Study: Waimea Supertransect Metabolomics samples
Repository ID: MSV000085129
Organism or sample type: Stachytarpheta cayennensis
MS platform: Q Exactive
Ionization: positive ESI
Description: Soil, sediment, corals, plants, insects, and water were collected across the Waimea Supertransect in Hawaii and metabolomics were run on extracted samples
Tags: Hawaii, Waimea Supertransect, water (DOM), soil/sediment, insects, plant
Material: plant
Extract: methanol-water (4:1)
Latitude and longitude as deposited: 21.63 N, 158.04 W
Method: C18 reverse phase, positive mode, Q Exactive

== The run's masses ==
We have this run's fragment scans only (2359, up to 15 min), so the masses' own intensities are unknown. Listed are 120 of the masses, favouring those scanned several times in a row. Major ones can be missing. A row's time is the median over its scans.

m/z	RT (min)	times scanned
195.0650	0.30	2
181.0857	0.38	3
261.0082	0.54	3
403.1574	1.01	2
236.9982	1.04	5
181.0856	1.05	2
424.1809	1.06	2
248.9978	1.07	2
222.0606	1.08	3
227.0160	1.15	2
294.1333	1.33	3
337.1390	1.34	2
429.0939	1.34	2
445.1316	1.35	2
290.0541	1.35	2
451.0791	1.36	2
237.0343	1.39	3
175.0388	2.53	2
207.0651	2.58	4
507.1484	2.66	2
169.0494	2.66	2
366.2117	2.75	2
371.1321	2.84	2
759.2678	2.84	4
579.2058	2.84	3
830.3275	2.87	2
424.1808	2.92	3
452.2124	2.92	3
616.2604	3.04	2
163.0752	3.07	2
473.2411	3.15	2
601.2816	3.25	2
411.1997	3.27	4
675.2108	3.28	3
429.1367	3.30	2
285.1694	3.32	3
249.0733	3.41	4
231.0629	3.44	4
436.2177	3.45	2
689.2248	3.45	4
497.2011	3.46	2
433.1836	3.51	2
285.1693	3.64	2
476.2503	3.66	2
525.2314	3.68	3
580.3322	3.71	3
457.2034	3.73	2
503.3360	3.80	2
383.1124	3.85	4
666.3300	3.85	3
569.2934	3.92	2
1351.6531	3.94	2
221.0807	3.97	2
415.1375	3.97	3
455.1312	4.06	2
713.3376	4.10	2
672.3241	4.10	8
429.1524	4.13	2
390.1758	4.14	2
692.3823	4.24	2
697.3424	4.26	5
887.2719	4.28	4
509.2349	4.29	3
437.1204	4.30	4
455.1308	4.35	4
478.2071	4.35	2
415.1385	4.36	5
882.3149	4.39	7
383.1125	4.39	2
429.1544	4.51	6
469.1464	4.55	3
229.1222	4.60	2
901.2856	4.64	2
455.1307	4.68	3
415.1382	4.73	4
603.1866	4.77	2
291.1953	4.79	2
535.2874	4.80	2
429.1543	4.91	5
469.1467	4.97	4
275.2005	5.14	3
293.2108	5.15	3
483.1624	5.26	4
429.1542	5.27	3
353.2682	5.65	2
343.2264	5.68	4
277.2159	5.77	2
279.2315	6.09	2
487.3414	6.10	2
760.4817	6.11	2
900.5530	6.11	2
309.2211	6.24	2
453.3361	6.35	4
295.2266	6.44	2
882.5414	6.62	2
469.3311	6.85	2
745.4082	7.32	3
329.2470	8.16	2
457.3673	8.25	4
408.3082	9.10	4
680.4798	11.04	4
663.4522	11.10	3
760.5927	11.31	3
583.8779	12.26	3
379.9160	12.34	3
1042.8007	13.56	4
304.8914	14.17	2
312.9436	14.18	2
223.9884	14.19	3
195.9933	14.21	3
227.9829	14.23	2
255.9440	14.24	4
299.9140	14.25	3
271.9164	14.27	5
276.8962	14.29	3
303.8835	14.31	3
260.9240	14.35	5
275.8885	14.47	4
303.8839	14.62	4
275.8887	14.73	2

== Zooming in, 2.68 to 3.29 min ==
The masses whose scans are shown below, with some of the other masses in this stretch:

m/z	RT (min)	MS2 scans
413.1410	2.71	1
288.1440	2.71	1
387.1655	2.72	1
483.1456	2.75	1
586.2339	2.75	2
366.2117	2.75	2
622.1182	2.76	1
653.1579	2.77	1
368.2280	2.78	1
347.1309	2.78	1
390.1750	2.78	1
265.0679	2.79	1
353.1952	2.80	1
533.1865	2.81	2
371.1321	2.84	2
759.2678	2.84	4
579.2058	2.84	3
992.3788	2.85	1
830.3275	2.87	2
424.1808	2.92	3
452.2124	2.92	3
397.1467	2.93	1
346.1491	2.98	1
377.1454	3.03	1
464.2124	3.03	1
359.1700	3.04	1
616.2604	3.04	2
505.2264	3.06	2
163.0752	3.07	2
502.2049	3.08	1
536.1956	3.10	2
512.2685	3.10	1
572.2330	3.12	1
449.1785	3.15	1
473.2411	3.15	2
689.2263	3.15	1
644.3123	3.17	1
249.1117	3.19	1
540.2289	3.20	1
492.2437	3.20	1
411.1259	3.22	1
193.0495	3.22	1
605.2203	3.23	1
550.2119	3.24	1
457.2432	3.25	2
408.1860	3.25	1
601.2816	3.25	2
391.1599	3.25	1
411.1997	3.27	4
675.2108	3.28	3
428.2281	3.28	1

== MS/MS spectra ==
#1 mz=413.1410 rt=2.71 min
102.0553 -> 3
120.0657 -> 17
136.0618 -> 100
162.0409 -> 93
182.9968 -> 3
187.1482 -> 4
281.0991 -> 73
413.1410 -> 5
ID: Level 3: C15H20N6O8 | [M+H]+ | N6-Threonylcarbamoyladenosine or isomer | CC(O)C(NC(=O)Nc1ncnc2c1ncn2C1OC(CO)C(O)C1O)C(=O)O. Belongs to Nucleosides, nucleotides, and analogues > Purine nucleosides.
Assigned peaks: 413.1410: C15H21N6O8+ precursor | 281.0991: C10H13N6O4+ (C5H8O4 lost) | 162.0409: C6H4N5O+ | 136.0618: C5H6N5+ | 120.0657: C4H10NO3+ | 102.0553: C4H8NO2+

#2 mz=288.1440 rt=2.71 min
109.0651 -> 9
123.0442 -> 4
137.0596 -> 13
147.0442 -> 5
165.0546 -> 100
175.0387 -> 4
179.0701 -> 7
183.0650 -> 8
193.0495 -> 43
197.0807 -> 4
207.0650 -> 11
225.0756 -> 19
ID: C13H22NO6+; most likely C13H18O6 as [M+NH4]+. No structure assigned. Much of the strong signal is not assigned to this ion.

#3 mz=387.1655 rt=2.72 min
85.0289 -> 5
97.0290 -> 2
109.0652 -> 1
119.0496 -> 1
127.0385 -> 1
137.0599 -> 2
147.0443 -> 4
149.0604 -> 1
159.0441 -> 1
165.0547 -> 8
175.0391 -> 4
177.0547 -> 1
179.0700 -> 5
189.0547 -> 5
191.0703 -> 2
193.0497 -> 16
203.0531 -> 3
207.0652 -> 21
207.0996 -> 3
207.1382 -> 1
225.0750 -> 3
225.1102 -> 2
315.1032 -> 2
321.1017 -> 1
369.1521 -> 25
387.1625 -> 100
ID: By mass alone: 137.0599 C8H9O2+, 97.0290 C5H5O2+, 85.0289 C4H5O2+.

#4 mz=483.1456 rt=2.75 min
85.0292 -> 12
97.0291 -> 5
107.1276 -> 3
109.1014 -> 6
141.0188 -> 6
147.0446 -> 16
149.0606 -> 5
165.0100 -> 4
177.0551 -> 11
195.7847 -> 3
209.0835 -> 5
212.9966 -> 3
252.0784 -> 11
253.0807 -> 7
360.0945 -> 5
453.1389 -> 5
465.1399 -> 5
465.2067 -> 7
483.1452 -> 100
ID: By mass alone: 141.0188 C6H5O4+, 109.1014 C8H13+.

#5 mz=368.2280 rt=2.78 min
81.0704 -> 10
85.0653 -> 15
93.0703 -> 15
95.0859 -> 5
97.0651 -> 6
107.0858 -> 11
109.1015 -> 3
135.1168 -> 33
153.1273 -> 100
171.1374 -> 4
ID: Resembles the [M+NH4]+ spectrum of 2-(hydroxymethyl)-6-(6-hydroxy-6-methyl-3-propan-2-ylcyclohex-3-en-1-yl)oxyoxane-3,4,5-triol (CC(C)C1=CCC(C)(O)C(OC2OC(CO)C(O)C(O)C2O)C1, m/z 350.2173); the precursor differs by +H2O. Ion formula C16H34NO8+. The formula is firmer than the structure.
Assigned peaks: 171.1374: C10H19O2+ (C6H15NO6 lost) | 153.1273: C10H17O+ | 135.1168: C10H15+ | 109.1015: C8H13+ | 107.0858: C8H11+ | 97.0651: C6H9O+ | 95.0859: C7H11+ | 93.0703: C7H9+ | 85.0653: C5H9O+ | 81.0704: C6H9+

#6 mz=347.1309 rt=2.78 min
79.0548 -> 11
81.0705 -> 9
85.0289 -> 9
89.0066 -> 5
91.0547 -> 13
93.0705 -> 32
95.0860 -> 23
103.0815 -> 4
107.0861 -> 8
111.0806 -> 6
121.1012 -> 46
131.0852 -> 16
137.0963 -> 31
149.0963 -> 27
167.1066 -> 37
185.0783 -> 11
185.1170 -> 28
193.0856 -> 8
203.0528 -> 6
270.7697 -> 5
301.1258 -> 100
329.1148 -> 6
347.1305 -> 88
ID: C13H24NaO9+; most likely C13H24O9 as [M+Na]+. No structure assigned. This ion alone may not settle the call.
Assigned peaks: 347.1305: C13H24NaO9+ precursor | 301.1258: C12H22NaO7+ (CH2O2 lost) | 203.0528: C6H12NaO6+ (C7H12O3 lost) | 193.0856: C11H13O3+ | 185.1170: C10H17O3+ (C3H7NaO6 lost) | 185.0783: C7H14NaO4+ (C6H10O5 lost) | 167.1066: C10H15O2+ | 149.0963: C10H13O+ | 137.0963: C9H13O+ | 131.0852: C10H11+ | 121.1012: C9H13+ | 111.0806: C7H11O+ | 107.0861: C8H11+ | 95.0860: C7H11+ | 93.0705: C7H9+ | 91.0547: C7H7+ | 85.0289: C4H5O2+ | 81.0705: C6H9+ | 79.0548: C6H7+

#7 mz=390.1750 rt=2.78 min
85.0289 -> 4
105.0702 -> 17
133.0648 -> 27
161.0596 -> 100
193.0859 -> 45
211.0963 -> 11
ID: Level 2: Syringin | C17H24O9 | [M+NH4]+ | COc1cc(C=CCO)cc(OC)c1OC1OC(CO)C(O)C(O)C1O Regioisomers cannot be ruled out by MS2. Class: Organic oxygen compounds / Organooxygen compounds.
Assigned peaks: 211.0963: C11H15O4+ (C6H13NO5 lost) | 193.0859: C11H13O3+ (C6H15NO6 lost) | 161.0596: C10H9O2+ | 133.0648: C9H9O+ | 105.0702: C8H9+ | 85.0289: C4H5O2+

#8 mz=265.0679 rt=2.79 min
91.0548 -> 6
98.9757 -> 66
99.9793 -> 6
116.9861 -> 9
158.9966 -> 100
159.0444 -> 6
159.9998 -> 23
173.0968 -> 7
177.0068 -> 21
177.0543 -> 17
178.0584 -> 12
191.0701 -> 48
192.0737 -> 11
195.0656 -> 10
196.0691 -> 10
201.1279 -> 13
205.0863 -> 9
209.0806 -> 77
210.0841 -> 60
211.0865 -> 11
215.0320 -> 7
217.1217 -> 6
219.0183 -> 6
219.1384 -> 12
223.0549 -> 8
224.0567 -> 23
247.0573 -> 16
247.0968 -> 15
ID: The ion is C11H14NaO6+. A better scan would help confirm this. Much of the strong signal is not assigned to this ion.

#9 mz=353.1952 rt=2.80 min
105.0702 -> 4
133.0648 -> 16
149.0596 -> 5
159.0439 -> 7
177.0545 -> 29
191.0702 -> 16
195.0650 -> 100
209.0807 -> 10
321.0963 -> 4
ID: The ion is C19H29O6+.
Assigned peaks: 209.0807: C11H13O4+ (C8H16O2 lost) | 195.0650: C10H11O4+ (C9H18O2 lost) | 191.0702: C11H11O3+ (C8H18O3 lost) | 177.0545: C10H9O3+ (C9H20O3 lost) | 159.0439: C10H7O2+ | 149.0596: C9H9O2+ | 133.0648: C9H9O+ | 105.0702: C8H9+

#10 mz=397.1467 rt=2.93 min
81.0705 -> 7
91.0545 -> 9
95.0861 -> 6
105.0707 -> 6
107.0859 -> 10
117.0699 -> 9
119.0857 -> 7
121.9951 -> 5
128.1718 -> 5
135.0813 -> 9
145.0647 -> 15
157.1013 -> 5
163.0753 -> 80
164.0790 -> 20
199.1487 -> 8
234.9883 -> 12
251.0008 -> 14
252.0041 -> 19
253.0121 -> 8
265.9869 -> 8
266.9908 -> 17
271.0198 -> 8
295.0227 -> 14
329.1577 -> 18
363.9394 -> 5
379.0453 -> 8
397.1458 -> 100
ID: By mass alone: 157.1013 C12H13+, 119.0857 C9H11+, 117.0699 C9H9+, 107.0859 C8H11+, 95.0861 C7H11+, 91.0545 C7H7+.

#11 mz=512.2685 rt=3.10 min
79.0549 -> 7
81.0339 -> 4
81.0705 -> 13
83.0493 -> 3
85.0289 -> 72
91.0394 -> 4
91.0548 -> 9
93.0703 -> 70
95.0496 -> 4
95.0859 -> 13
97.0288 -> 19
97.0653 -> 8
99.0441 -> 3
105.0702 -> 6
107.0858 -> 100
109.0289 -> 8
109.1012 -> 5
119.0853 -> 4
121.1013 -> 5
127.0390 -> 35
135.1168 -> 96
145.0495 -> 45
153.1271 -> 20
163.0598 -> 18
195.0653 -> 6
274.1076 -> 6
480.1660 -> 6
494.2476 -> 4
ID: C22H42NO12+; most likely C22H38O12 as [M+NH4]+. No structure assigned. Likely class: Prenol lipids.
Assigned peaks: 274.1076: C15H16NO4+ | 195.0653: C10H11O4+ | 163.0598: C6H11O5+ | 153.1271: C10H17O+ | 145.0495: C6H9O4+ | 135.1168: C10H15+ | 127.0390: C6H7O3+ | 121.1013: C9H13+ | 119.0853: C9H11+ | 109.1012: C8H13+ | 109.0289: C6H5O2+ | 107.0858: C8H11+ | 105.0702: C8H9+ | 97.0653: C6H9O+ | 97.0288: C5H5O2+ | 95.0859: C7H11+ | 95.0496: C6H7O+ | 93.0703: C7H9+ | 91.0548: C7H7+ | 91.0394: C3H7O3+ | 85.0289: C4H5O2+ | 81.0705: C6H9+ | 81.0339: C5H5O+ | 79.0549: C6H7+

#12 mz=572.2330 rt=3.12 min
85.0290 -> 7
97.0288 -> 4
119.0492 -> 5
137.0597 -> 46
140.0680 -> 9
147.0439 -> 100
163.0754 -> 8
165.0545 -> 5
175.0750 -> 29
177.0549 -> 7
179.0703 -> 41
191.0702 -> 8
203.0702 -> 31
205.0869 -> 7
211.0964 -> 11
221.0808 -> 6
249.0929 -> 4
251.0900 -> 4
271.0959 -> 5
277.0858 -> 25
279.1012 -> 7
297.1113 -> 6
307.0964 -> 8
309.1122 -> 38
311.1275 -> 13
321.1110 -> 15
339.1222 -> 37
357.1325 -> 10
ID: C26H38NO13+; most likely C26H34O13 as [M+NH4]+. No structure assigned. Likely class: Lignan glycosides.
Assigned peaks: 311.1275: C19H19O4+ | 309.1122: C19H17O4+ | 307.0964: C19H15O4+ | 297.1113: C18H17O4+ | 279.1012: C18H15O3+ | 277.0858: C18H13O3+ | 271.0959: C16H15O4+ | 221.0808: C12H13O4+ | 211.0964: C11H15O4+ | 205.0869: C12H13O3+ | 203.0702: C12H11O3+ | 191.0702: C11H11O3+ | 179.0703: C10H11O3+ | 177.0549: C10H9O3+ | 175.0750: C11H11O2+ | 165.0545: C9H9O3+ | 163.0754: C10H11O2+ | 147.0439: C9H7O2+ | 137.0597: C8H9O2+ | 119.0492: C8H7O+ | 85.0290: C4H5O2+

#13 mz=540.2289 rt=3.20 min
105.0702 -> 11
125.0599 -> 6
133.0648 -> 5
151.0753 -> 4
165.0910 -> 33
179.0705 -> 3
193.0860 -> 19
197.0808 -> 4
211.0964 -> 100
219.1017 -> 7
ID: C22H38NO14+; most likely C22H34O14 as [M+NH4]+. No structure assigned. Likely class: Prenol lipids.
Assigned peaks: 219.1017: C13H15O3+ | 211.0964: C11H15O4+ | 193.0860: C11H13O3+ | 165.0910: C10H13O2+ | 133.0648: C9H9O+ | 125.0599: C7H9O2+ | 105.0702: C8H9+

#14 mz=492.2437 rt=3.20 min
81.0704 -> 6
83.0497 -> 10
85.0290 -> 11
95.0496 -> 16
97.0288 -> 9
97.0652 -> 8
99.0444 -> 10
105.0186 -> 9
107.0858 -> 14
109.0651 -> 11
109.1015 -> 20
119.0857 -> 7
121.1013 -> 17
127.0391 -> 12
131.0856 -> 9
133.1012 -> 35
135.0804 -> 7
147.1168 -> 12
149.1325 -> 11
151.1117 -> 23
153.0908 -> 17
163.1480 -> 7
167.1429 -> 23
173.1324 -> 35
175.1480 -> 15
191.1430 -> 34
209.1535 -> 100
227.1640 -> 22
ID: C22H38NO11+; most likely C22H34O11 as [M+NH4]+. No structure assigned.
Assigned peaks: 227.1640: C13H23O3+ | 209.1535: C13H21O2+ | 191.1430: C13H19O+ | 175.1480: C13H19+ | 173.1324: C13H17+ | 167.1429: C11H19O+ | 163.1480: C12H19+ | 153.0908: C9H13O2+ | 151.1117: C10H15O+ | 149.1325: C11H17+ | 147.1168: C11H15+ | 135.0804: C9H11O+ | 133.1012: C10H13+ | 131.0856: C10H11+ | 127.0391: C6H7O3+ | 121.1013: C9H13+ | 119.0857: C9H11+ | 109.1015: C8H13+ | 109.0651: C7H9O+ | 107.0858: C8H11+ | 105.0186: C3H5O4+ | 99.0444: C5H7O2+ | 97.0652: C6H9O+ | 97.0288: C5H5O2+ | 95.0496: C6H7O+ | 85.0290: C4H5O2+ | 83.0497: C5H7O+ | 81.0704: C6H9+

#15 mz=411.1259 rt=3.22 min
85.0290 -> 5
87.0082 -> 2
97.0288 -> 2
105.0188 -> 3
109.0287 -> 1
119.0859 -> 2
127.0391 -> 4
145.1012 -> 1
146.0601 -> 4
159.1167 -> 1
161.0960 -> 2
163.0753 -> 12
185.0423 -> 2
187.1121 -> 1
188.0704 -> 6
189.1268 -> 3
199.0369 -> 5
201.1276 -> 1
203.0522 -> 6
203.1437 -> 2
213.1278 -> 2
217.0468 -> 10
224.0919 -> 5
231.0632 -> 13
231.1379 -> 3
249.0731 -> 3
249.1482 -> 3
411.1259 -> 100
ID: C17H24NaO10+; most likely C17H24O10 as [M+Na]+. No structure assigned.
Chance of each structure for C17H24O10 [M+Na]+: COC(=O)C1=COC(OC2OC(CO)C(O)C(O)C2O)C2C(C)=CCC12O (in silico) 10% | Verbenalin, COC(=O)C1=COC(OC2OC(CO)C(O)C(O)C2O)C2C(C)CC(=O)C12 10% | COC(=O)C1=COC(OC2OC(CO)C(O)C(O)C2O)C2C1C=CC2(C)O 6% | COCC1=CCC2C(C(=O)O)=COC(OC3OC(CO)C(O)C(O)C3O)C12 5% | not listed 69%
Assigned peaks: 411.1259: C17H24NaO10+ precursor | 249.1482: C15H21O3+ (C2H3NaO7 lost) | 249.0731: C11H14NaO5+ (C6H10O5 lost) | 231.1379: C15H19O2+ (C2H5NaO8 lost) | 231.0632: C11H12NaO4+ (C6H12O6 lost) | 217.0468: C10H10NaO4+ (C7H14O6 lost) | 213.1278: C15H17O+ | 203.1437: C14H19O+ | 203.0522: C6H12NaO6+ | 201.1276: C14H17O+ | 199.0369: C10H8NaO3+ | 189.1268: C13H17O+ | 187.1121: C13H15O+ | 185.0423: C6H10NaO5+ | 163.0753: C10H11O2+ | 161.0960: C11H13O+ | 159.1167: C12H15+ | 145.1012: C11H13+ | 127.0391: C6H7O3+ | 119.0859: C9H11+ | 109.0287: C6H5O2+ | 105.0188: C3H5O4+ | 97.0288: C5H5O2+ | 87.0082: C3H3O3+ | 85.0290: C4H5O2+

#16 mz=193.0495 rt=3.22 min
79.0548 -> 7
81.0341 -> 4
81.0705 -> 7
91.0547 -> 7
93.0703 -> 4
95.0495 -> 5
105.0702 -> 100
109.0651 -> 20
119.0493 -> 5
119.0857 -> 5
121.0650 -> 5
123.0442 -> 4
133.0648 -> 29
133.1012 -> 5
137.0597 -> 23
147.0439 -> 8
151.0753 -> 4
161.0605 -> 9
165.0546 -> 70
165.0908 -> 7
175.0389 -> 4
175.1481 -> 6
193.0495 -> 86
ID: The ion is C10H9O4+. Possibly formed in the source.
Assigned peaks: 193.0495: C10H9O4+ precursor | 165.0546: C9H9O3+ (CO lost) | 147.0439: C9H7O2+ (CH2O2 lost) | 137.0597: C8H9O2+ (C2O2 lost) | 123.0442: C7H7O2+ (C3H2O2 lost) | 121.0650: C8H9O+ (C2O3 lost) | 119.0493: C8H7O+ (C2H2O3 lost) | 109.0651: C7H9O+ (C3O3 lost) | 105.0702: C8H9+ (C2O4 lost) | 95.0495: C6H7O+ (C4H2O3 lost) | 91.0547: C7H7+ (C3H2O4 lost) | 81.0341: C5H5O+ (C5H4O3 lost) | 79.0548: C6H7+ (C4H2O4 lost)

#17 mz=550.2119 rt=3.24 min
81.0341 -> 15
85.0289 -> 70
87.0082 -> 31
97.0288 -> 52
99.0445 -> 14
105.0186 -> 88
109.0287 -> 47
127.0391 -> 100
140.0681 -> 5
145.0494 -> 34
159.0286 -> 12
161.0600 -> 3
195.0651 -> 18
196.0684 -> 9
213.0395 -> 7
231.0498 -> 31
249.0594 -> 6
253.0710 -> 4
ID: C23H36NO14+; most likely C23H32O14 as [M+NH4]+. No structure assigned. Likely class: Organooxygen compounds.
Assigned peaks: 231.0498: C9H11O7+ | 213.0395: C9H9O6+ | 195.0651: C10H11O4+ | 159.0286: C6H7O5+ | 145.0494: C6H9O4+ | 127.0391: C6H7O3+ | 109.0287: C6H5O2+ | 105.0186: C3H5O4+ | 99.0445: C5H7O2+ | 97.0288: C5H5O2+ | 87.0082: C3H3O3+ | 85.0289: C4H5O2+ | 81.0341: C5H5O+

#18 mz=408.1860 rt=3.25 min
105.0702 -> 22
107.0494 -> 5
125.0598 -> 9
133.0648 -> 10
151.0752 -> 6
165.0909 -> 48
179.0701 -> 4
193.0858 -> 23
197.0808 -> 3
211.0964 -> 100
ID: C17H30NO10+; most likely C17H26O10 as [M+NH4]+. No structure assigned. Likely class: Prenol lipids.
Chance of each structure for C17H26O10 [M+NH4]+: Mussaenoside, COC(=O)C1=COC(OC2OC(CO)C(O)C(O)C2O)C2C1CCC2(C)O 13% | COC(=O)C1COC(OC2OC(CO)C(O)C(O)C2O)C2C(CO)=CCC12 9% | not listed 78%
Assigned peaks: 211.0964: C11H15O4+ (C6H15NO6 lost) | 193.0858: C11H13O3+ | 165.0909: C10H13O2+ | 151.0752: C9H11O2+ | 133.0648: C9H9O+ | 125.0598: C7H9O2+ | 107.0494: C7H7O+ | 105.0702: C8H9+

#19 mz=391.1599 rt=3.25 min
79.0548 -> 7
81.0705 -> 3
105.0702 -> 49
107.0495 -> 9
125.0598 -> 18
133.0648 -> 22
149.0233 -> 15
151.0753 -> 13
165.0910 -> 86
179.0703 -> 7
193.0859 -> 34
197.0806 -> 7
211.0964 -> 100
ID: Appears at about the same time as scan 18, and the two masses fit one molecule, C17H26O10, as [M+NH4]+ there and [M+H]+ here. The ion is then C17H27O10+.
Chance of each structure for C17H26O10 [M+H]+: Mussaenoside, COC(=O)C1=COC(OC2OC(CO)C(O)C(O)C2O)C2C1CCC2(C)O 17% | COC(=O)C1COC(OC2OC(CO)C(O)C(O)C2O)C2C(CO)=CCC12 8% | COC(=O)C1COC(=O)C2C(C)CC(OC3OC(CO)C(O)C(O)C3O)C12 5% | COC(=O)C1=COC(OCC2OC(O)C(O)C(O)C2O)C2C1CCC2(C)O 5% | not listed 65%
Assigned peaks: 211.0964: C11H15O4+ (C6H12O6 lost) | 197.0806: C10H13O4+ (C7H14O6 lost) | 193.0859: C11H13O3+ (C6H14O7 lost) | 179.0703: C10H11O3+ | 165.0910: C10H13O2+ | 151.0753: C9H11O2+ | 149.0233: C8H5O3+ | 133.0648: C9H9O+ | 125.0598: C7H9O2+ | 107.0495: C7H7O+ | 105.0702: C8H9+ | 79.0548: C6H7+

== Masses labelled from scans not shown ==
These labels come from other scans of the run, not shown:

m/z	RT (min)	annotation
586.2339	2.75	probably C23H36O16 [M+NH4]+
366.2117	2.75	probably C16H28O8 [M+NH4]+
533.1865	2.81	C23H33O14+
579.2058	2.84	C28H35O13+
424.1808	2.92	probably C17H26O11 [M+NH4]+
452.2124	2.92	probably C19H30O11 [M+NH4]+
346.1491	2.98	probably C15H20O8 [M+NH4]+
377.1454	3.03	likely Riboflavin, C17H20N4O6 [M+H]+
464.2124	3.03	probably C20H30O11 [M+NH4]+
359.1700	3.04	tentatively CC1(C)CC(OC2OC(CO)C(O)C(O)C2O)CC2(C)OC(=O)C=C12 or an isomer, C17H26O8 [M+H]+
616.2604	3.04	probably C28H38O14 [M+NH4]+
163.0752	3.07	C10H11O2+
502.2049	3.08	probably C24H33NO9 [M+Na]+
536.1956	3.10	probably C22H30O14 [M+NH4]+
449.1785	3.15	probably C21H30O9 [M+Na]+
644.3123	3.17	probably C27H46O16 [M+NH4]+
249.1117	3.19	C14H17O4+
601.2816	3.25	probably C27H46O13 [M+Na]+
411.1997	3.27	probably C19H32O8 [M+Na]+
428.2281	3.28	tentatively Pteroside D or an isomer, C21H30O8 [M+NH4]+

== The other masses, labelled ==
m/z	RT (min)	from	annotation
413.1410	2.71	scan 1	tentatively N6-Threonylcarbamoyladenosine or an isomer, C15H20N6O8 [M+H]+
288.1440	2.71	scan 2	probably C13H18O6 [M+NH4]+ (the spectrum may be mixed)
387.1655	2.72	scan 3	unlabelled
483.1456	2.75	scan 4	unlabelled
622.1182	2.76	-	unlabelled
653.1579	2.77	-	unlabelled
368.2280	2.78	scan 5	C16H34NO8+
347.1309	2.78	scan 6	probably C13H24O9 [M+Na]+
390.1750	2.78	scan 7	putatively Syringin or an isomer, C17H24O9 [M+NH4]+
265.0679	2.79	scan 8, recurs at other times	probably C11H14NaO6+ (the spectrum may be mixed) (perhaps background, or a peak's tail)
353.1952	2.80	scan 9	C19H29O6+
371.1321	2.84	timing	probably [M+H-2H2O]+ of the molecule that gives 424.1808 (C17H26O11)
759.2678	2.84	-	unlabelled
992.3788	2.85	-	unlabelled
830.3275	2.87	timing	probably [2M+NH4]+ of the molecule that gives 424.1808 (C17H26O11)
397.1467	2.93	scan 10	unlabelled
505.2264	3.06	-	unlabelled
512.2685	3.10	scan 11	probably C22H38O12 [M+NH4]+
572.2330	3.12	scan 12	probably C26H34O13 [M+NH4]+
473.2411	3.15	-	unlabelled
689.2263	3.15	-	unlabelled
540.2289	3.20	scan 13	probably C22H34O14 [M+NH4]+
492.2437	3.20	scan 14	probably C22H34O11 [M+NH4]+
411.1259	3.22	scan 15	probably C17H24O10 [M+Na]+
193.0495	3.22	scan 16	C10H9O4+
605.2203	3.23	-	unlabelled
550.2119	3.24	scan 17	probably C23H32O14 [M+NH4]+
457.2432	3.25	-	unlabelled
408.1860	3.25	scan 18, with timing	probably [M+NH4]+ of the molecule that gives 391.1599 (C17H26O10)
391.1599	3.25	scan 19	probably C17H26O10 [M+H]+
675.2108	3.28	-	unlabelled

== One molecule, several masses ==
- At 2.92 min, 3 masses probably come from one molecule, C17H26O11: 424.1808 [M+NH4]+, 371.1321 [M+H-2H2O]+ and 830.3275 [2M+NH4]+.
- At 3.25 min, 2 masses probably come from one molecule, C17H26O10: 391.1599 [M+H]+ and 408.1860 [M+NH4]+.